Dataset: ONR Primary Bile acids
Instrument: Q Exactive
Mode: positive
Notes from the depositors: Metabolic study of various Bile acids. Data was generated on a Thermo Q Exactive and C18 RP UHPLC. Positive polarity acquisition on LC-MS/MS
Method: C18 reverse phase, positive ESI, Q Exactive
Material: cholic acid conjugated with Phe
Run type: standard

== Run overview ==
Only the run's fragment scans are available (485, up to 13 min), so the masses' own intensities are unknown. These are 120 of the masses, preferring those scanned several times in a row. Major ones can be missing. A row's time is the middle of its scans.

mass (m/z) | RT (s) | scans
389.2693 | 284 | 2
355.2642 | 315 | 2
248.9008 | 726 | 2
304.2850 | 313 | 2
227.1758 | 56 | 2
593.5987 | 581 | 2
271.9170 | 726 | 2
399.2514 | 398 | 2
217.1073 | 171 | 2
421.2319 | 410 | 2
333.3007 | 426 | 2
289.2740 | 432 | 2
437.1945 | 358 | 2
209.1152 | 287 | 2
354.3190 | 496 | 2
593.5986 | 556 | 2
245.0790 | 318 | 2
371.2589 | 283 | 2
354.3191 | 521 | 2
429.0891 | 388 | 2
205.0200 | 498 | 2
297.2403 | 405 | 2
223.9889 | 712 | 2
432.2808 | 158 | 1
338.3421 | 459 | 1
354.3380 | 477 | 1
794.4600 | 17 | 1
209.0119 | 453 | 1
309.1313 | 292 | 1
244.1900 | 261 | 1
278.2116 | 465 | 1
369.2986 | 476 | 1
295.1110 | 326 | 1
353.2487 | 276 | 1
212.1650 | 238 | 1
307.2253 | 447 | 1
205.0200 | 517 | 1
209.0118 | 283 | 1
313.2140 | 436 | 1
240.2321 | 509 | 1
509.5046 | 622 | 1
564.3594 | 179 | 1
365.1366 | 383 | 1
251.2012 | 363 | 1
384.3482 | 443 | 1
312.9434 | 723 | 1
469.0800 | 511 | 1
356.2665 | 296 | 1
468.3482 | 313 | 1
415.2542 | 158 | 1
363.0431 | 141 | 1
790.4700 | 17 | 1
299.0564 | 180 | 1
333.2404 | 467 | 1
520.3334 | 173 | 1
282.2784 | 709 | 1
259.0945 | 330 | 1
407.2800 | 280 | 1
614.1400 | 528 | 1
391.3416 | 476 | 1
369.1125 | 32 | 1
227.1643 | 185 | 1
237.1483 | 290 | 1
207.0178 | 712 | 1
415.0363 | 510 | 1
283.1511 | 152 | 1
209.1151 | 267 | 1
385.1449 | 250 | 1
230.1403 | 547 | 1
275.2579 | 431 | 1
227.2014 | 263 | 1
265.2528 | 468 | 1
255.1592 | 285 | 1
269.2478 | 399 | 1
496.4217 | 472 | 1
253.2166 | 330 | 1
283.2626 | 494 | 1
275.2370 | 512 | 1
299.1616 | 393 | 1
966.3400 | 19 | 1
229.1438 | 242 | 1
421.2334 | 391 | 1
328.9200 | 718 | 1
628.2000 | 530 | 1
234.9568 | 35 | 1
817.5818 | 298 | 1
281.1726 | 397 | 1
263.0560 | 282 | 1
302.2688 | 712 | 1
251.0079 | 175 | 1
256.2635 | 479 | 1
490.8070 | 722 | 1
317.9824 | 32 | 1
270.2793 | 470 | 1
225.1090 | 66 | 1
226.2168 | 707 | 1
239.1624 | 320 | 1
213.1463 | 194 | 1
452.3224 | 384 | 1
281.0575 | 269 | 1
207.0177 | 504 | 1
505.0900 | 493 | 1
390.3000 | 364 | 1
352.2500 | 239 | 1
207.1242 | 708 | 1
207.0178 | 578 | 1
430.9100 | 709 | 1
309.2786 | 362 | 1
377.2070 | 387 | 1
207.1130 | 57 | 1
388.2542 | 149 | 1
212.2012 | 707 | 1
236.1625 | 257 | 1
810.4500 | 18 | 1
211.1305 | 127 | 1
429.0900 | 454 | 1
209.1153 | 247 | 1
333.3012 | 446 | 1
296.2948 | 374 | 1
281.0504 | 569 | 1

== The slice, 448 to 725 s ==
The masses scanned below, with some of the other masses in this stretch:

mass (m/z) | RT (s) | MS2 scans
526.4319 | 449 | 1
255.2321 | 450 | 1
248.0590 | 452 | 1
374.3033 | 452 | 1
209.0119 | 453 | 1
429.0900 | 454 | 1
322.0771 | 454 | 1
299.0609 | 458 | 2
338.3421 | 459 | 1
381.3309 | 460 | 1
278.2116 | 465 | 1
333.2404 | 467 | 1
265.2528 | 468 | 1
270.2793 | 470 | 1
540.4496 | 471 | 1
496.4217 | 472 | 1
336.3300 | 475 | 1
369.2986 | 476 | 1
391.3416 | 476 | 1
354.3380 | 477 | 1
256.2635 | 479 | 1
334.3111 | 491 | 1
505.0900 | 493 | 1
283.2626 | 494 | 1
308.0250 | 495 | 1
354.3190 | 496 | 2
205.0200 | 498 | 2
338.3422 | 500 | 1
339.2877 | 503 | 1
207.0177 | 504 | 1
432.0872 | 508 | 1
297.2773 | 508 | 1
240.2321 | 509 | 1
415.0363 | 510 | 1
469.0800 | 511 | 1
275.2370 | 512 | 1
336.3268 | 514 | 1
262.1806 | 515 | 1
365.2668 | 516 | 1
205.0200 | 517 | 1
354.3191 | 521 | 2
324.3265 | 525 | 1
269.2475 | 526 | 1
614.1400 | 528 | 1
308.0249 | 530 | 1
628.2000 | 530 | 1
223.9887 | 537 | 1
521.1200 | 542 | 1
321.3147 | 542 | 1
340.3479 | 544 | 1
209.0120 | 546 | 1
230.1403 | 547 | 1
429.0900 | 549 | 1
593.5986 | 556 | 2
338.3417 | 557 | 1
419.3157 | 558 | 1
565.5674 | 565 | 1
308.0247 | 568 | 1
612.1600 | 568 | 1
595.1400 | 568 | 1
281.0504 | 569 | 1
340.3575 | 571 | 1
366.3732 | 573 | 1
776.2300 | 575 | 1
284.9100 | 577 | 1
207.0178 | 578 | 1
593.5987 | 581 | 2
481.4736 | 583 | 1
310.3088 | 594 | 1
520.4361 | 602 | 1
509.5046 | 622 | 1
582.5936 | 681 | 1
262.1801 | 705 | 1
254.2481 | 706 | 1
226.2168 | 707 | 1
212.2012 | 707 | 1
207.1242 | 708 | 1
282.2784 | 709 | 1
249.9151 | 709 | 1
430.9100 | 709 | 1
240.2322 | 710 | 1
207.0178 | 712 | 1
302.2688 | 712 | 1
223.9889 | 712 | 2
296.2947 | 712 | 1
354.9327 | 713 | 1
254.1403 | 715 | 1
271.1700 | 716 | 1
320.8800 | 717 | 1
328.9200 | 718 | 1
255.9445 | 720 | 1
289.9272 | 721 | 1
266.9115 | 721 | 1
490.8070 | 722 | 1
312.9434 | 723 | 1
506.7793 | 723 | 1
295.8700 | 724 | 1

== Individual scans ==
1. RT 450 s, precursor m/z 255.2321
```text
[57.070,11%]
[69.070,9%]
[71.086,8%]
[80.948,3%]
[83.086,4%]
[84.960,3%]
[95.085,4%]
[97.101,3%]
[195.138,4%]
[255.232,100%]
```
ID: Ion C16H31O2+, likely [M+H]+ of C16H30O2; structure open.

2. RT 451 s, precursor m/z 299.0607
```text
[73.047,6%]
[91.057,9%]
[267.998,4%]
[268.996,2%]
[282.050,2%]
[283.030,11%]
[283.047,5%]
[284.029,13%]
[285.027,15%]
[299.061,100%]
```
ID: Not annotated.

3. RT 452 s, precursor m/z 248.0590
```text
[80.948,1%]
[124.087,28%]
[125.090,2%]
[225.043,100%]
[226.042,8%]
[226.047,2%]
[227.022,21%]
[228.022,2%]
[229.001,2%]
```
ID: Reads as siloxane background ion.

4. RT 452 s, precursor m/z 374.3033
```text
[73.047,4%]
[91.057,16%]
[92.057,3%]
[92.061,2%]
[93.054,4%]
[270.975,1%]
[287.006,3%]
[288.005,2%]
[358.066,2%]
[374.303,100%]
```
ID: The ion is C22H41NNaO2+. Another ion of the same compound would help confirm this.

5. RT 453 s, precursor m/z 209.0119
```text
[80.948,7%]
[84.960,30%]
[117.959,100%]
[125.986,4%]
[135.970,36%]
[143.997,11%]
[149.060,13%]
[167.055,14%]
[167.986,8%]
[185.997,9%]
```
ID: Reads as inorganic or metal-containing ion.

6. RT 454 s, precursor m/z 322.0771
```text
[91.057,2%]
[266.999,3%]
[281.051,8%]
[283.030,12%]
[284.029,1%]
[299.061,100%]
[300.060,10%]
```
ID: Reads as siloxane background ion.

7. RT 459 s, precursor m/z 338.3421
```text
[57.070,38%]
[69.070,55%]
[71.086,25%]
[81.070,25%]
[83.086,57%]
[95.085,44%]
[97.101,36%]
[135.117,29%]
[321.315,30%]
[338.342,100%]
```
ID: [M+H]+ of C22H43NO. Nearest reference: FA 22:1 amide; the fit is partial. The chain is known only by its carbons and double bonds. Class: fatty acid amide.

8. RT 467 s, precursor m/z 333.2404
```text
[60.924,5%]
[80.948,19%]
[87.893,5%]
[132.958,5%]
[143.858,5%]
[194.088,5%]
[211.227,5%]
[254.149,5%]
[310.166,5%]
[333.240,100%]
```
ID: Best ion formula, uncertain: C19H34NaO3+. Another ion of the same compound would help confirm this.

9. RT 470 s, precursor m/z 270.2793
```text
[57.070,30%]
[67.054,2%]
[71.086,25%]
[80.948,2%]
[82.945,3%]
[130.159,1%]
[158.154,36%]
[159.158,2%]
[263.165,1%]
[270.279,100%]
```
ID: Ion C17H36NO+, likely [M+H]+ of C17H35NO; structure open.
Structure candidates for C17H35NO [M+H]+, most likely first: N,N-bis(2-ethylhexyl)formamide, CCCCC(CC)CN(C=O)CC(CC)CCCC (0.28) | N,N-dioctylformamide, CCCCCCCCN(C=O)CCCCCCCC (0.06) | N-octylnonanamide, CCCCCCCCNC(=O)CCCCCCCC (0.04) | none of these (0.62)

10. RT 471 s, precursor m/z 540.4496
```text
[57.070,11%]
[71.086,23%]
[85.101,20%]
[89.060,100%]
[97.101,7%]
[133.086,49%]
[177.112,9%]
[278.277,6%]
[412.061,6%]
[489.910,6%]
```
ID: Ion C28H62NO8+, likely [M+NH4]+ of C28H58O8; structure open. Likely class: Organooxygen compounds.
Structure candidates for C28H58O8 [M+NH4]+, most likely first: CCCCCCCCCCCCCCOCCOCCOCCOCCOCCOCCOCCO (0.44) | CCCCCCCCCCOCCOCCOCCOCCOCCOCCOCCOCCCC (0.07) | CCCCCCCCOCCOCCOCCOCCOCCOCCOCCOCCCCCC (0.04) | CCCCCCCOCCOCCOCCOCCOCCOCCOCCOCCCCCCC (0.03) | none of these (0.42)

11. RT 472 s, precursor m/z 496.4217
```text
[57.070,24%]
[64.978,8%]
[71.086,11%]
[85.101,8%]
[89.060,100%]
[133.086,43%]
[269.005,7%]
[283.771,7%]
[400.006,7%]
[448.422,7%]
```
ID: Tentatively 3,6,9,12,15,18-Hexaoxadotriacontan-1-ol, CCCCCCCCCCCCCCOCCOCCOCCOCCOCCOCCO or a related isomer (C26H54O7, [M+NH4]+). Likely class: Organooxygen compounds.

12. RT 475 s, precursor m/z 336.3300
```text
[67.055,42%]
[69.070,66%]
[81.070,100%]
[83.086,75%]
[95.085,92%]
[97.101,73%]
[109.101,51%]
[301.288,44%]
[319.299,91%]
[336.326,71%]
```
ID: By mass alone: 97.101 C7H13+, 95.085 C7H11+, 83.086 C6H11+, 81.070 C6H9+, 69.070 C5H9+.

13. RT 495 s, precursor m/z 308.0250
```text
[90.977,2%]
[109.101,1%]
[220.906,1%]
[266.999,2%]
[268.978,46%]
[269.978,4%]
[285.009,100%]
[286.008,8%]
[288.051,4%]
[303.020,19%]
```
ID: Reads as siloxane background ion.

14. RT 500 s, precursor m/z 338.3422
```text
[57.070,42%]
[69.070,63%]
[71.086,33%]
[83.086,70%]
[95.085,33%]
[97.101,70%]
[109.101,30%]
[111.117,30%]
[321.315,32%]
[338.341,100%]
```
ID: Lipid FA 22:1 amide (C22H43NO, [M+H]+), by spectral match.

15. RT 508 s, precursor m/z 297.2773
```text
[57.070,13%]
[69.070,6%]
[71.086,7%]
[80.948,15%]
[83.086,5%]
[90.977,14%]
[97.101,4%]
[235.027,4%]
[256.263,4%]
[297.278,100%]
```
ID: Ion C19H37O2+, likely [M+H]+ of C19H36O2; structure open.

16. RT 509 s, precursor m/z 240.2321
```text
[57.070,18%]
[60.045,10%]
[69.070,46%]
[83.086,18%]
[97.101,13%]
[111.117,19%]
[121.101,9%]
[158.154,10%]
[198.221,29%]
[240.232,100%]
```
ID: The ion is C15H30NO+.
Structure candidates for C15H31NO2 [M+H-H2O]+, most likely first: N-(11-hydroxy-11-methyldodecyl)acetamide, CC(=O)NCCCCCCCCCCC(C)(C)O (in silico) (0.11) | none of these (0.89)

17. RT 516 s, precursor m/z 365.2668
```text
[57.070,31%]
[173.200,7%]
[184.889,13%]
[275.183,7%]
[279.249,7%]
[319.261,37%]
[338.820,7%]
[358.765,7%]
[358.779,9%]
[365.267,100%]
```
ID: Precursor loses CH2O2 to 319.261. By mass alone: 57.070 C4H9+.

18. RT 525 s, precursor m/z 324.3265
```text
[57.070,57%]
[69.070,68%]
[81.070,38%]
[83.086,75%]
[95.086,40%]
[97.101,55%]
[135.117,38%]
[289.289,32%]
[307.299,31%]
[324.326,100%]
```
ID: Precursor loses NH3 to 307.299, H2O + NH3 to 289.289. Probably FA 21:1 amide, C21H41NO, as [M+H]+.

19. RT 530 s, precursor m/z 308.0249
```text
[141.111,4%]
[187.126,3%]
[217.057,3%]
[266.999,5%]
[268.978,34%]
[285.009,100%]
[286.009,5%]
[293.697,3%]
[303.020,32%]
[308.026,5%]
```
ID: Reads as siloxane background ion.

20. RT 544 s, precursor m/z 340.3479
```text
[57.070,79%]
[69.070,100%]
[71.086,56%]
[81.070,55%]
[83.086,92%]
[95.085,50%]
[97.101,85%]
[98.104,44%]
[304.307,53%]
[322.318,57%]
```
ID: By mass alone: 97.101 C7H13+, 83.086 C6H11+, 71.086 C5H11+, 69.070 C5H9+, 57.070 C4H9+.

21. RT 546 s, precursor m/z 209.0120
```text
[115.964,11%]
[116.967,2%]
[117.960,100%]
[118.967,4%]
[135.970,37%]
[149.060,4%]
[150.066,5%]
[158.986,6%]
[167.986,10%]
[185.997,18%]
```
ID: Reads as inorganic or metal-containing ion.

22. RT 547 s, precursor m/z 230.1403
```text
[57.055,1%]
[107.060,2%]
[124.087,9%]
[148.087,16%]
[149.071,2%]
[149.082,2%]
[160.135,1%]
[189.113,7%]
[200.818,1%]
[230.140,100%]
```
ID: The ion is C12H16N5+. Likely class: Diazines.

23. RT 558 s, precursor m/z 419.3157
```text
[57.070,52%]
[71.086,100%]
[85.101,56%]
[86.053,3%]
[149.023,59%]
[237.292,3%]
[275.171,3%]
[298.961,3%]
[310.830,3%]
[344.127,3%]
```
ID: By mass alone: 85.101 C6H13+, 71.086 C5H11+, 57.070 C4H9+. Candidate ion formulas, none certain: C26H43O4+, score 0.72. The first would be C26H42O4 as [M+H]+. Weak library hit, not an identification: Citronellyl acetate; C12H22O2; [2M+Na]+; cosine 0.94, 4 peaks.

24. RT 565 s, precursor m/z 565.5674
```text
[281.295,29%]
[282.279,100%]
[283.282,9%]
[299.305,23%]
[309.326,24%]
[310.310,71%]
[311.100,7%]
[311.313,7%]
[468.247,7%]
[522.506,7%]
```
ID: Best ion formula, uncertain: C36H73N2O2+. This spectrum alone may not be enough to confirm it.
Structure candidates for C36H72N2O2 [M+H]+, most likely first: N-[2-(hexadecanoylamino)ethyl]octadecanamide, CCCCCCCCCCCCCCCCCC(=O)NCCNC(=O)CCCCCCCCCCCCCCC (0.11) | CCCCCCCCCCCCCCCC(=O)NCCN(CC)C(=O)CCCCCCCCCCCCCCC (in silico) (0.05) | none of these (0.84)

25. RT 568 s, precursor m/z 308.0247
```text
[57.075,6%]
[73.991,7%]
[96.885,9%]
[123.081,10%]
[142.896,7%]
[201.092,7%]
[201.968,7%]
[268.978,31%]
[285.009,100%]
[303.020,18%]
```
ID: Reads as siloxane background ion.

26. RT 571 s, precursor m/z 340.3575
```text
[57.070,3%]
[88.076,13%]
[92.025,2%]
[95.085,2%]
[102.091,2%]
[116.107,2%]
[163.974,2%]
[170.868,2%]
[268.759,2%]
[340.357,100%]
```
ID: Ion C22H46NO+, likely [M+H]+ of C22H45NO; structure open.
Structure candidates for C22H45NO [M+H]+, most likely first: Docosanamide, CCCCCCCCCCCCCCCCCCCCCC(N)=O (0.29) | 4-octadecylmorpholine, CCCCCCCCCCCCCCCCCCN1CCOCC1 (0.05) | none of these (0.66)

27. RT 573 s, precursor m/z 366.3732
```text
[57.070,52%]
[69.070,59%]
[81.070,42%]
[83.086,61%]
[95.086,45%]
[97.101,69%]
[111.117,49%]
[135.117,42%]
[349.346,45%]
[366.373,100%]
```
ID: Precursor loses NH3 to 349.346. Ion C24H48NO+, likely [M+H]+ of C24H47NO; structure open.

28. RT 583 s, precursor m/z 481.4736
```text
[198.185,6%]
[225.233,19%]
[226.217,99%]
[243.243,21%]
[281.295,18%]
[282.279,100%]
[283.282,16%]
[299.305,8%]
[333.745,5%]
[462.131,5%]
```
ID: Ion C30H61N2O2+, likely [M+H]+ of C30H60N2O2; structure open.
Structure candidates for C30H60N2O2 [M+H]+, most likely first: CCCCCCCCCCCCCCCC(=O)NCCNC(=O)CCCCCCCCCCC (in silico) (0.18) | none of these (0.82)

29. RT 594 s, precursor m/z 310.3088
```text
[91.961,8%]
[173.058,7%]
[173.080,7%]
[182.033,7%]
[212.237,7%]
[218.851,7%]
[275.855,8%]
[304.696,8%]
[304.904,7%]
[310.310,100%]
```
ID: Best ion formula, uncertain: C20H40NO+. May be an in-source fragment.

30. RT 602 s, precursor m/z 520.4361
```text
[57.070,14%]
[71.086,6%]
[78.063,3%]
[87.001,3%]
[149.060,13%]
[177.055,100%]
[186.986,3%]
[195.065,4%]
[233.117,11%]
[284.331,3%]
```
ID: Ion C32H58NO4+, likely [M+NH4]+ of C32H54O4; structure open.

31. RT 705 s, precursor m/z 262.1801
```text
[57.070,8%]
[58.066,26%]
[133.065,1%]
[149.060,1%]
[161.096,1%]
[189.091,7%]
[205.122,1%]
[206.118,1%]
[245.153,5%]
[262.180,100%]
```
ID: The ion is C16H24NO2+.

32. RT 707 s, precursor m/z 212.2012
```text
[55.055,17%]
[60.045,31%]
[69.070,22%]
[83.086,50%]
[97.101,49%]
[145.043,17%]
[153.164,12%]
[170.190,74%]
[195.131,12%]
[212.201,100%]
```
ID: The ion is C13H26NO+.

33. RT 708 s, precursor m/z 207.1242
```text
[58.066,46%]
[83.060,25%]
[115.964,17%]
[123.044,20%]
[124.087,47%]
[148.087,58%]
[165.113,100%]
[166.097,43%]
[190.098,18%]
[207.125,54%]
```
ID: The ion is C10H15N4O+.

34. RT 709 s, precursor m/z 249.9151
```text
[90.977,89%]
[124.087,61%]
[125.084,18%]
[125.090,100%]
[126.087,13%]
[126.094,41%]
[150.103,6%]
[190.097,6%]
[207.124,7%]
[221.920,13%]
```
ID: Reads as inorganic or metal-containing ion. A better scan would help confirm this.

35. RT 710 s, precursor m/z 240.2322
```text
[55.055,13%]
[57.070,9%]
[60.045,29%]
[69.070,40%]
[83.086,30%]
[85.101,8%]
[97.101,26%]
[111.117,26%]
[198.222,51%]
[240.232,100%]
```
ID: The ion is C15H30NO+.

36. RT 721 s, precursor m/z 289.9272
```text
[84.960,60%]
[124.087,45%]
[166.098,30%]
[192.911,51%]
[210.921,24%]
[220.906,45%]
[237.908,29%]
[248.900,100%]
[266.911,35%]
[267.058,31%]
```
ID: Reads as inorganic or metal-containing ion.

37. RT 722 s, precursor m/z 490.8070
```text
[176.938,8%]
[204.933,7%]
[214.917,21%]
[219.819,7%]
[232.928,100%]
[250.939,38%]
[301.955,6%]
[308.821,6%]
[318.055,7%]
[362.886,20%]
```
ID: Reads as inorganic or metal-containing ion.

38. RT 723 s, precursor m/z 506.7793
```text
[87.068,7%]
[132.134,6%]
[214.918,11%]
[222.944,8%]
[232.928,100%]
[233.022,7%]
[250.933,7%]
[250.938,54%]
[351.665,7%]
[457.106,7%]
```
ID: Reads as inorganic or metal-containing ion. A better scan would help confirm this.

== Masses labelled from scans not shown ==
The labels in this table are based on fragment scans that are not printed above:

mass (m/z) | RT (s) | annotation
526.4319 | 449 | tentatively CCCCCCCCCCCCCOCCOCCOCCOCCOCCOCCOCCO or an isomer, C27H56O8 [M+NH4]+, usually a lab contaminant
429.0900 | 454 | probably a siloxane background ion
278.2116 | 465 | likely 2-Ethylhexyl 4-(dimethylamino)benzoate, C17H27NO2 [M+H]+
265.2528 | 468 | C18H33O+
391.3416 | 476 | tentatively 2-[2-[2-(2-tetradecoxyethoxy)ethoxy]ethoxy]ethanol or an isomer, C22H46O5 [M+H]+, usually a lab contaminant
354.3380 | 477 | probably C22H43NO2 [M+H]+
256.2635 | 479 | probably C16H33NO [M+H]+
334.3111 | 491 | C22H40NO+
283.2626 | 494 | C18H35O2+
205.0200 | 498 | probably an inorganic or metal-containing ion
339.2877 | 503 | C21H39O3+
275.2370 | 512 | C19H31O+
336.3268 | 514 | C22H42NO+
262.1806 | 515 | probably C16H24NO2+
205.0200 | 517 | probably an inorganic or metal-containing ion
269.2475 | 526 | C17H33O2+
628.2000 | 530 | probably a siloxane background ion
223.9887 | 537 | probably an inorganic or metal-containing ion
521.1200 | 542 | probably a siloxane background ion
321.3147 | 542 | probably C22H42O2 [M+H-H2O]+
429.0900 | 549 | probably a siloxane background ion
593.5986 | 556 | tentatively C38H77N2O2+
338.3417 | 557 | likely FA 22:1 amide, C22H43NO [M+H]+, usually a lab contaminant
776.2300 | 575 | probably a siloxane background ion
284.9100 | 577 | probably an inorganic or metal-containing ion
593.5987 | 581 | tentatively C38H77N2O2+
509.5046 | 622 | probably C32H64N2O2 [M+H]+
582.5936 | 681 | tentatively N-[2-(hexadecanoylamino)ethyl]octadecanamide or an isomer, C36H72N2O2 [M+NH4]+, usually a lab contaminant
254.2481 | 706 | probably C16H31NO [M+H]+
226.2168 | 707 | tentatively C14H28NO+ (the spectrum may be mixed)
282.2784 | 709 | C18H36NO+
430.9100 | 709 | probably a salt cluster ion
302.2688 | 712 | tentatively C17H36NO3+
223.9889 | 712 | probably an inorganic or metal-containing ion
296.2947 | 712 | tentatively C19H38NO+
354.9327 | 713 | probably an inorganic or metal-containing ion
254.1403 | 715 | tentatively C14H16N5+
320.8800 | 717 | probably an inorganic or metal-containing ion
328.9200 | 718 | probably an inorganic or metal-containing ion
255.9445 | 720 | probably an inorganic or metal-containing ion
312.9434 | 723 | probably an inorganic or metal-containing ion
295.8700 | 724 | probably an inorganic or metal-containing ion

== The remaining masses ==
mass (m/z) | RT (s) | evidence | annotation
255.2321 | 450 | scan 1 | probably C16H30O2 [M+H]+
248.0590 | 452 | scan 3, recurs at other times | probably a siloxane background ion (perhaps background, or a peak's tail)
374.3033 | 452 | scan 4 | probably C22H41NNaO2+
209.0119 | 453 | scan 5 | probably an inorganic or metal-containing ion
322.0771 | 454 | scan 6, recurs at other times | probably a siloxane background ion (perhaps background, or a peak's tail)
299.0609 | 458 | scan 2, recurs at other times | unknown (perhaps background, or a peak's tail)
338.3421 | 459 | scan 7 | tentatively FA 22:1 amide or an isomer, C22H43NO [M+H]+, usually a lab contaminant
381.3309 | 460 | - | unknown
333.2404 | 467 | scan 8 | tentatively C19H34NaO3+
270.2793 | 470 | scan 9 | probably C17H35NO [M+H]+
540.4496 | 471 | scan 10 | probably C28H58O8 [M+NH4]+
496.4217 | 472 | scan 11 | tentatively 3,6,9,12,15,18-Hexaoxadotriacontan-1-ol or an isomer, C26H54O7 [M+NH4]+, usually a lab contaminant
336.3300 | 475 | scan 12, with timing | probably [M+H-H2O]+ of the molecule that gives 354.3380 (C22H43NO2)
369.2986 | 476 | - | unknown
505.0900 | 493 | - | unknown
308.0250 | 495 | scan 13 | probably a siloxane background ion
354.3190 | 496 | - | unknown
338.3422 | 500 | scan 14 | putatively FA 22:1 amide, C22H43NO [M+H]+, usually a lab contaminant
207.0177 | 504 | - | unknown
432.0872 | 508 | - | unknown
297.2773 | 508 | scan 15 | probably C19H36O2 [M+H]+
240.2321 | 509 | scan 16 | C15H30NO+
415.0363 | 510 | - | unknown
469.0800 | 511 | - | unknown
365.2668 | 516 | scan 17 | unknown
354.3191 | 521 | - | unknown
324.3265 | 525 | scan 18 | likely FA 21:1 amide, C21H41NO [M+H]+
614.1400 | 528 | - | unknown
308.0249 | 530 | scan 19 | probably a siloxane background ion
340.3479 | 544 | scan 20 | unknown
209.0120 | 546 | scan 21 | probably an inorganic or metal-containing ion
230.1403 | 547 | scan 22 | C12H16N5+
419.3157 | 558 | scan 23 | unknown
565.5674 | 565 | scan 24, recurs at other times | tentatively C36H73N2O2+ (perhaps background, or a peak's tail)
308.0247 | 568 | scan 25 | probably a siloxane background ion
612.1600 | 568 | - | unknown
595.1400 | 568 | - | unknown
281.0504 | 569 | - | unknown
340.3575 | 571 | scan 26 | probably C22H45NO [M+H]+
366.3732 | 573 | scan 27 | probably C24H47NO [M+H]+
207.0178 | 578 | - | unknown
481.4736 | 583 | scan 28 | probably C30H60N2O2 [M+H]+
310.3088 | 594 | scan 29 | tentatively C20H40NO+
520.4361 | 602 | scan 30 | probably C32H54O4 [M+NH4]+
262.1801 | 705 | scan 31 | C16H24NO2+
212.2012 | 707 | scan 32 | C13H26NO+
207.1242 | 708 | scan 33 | C10H15N4O+
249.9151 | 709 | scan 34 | probably an inorganic or metal-containing ion
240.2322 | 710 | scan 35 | C15H30NO+
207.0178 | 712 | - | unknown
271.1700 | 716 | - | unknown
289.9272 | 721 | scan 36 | probably an inorganic or metal-containing ion
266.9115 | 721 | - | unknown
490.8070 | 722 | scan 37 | probably an inorganic or metal-containing ion
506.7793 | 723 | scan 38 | probably an inorganic or metal-containing ion

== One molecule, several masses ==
- At 477 s, 2 masses probably come from one molecule, C22H43NO2: 354.3380 [M+H]+ and 336.3300 [M+H-H2O]+.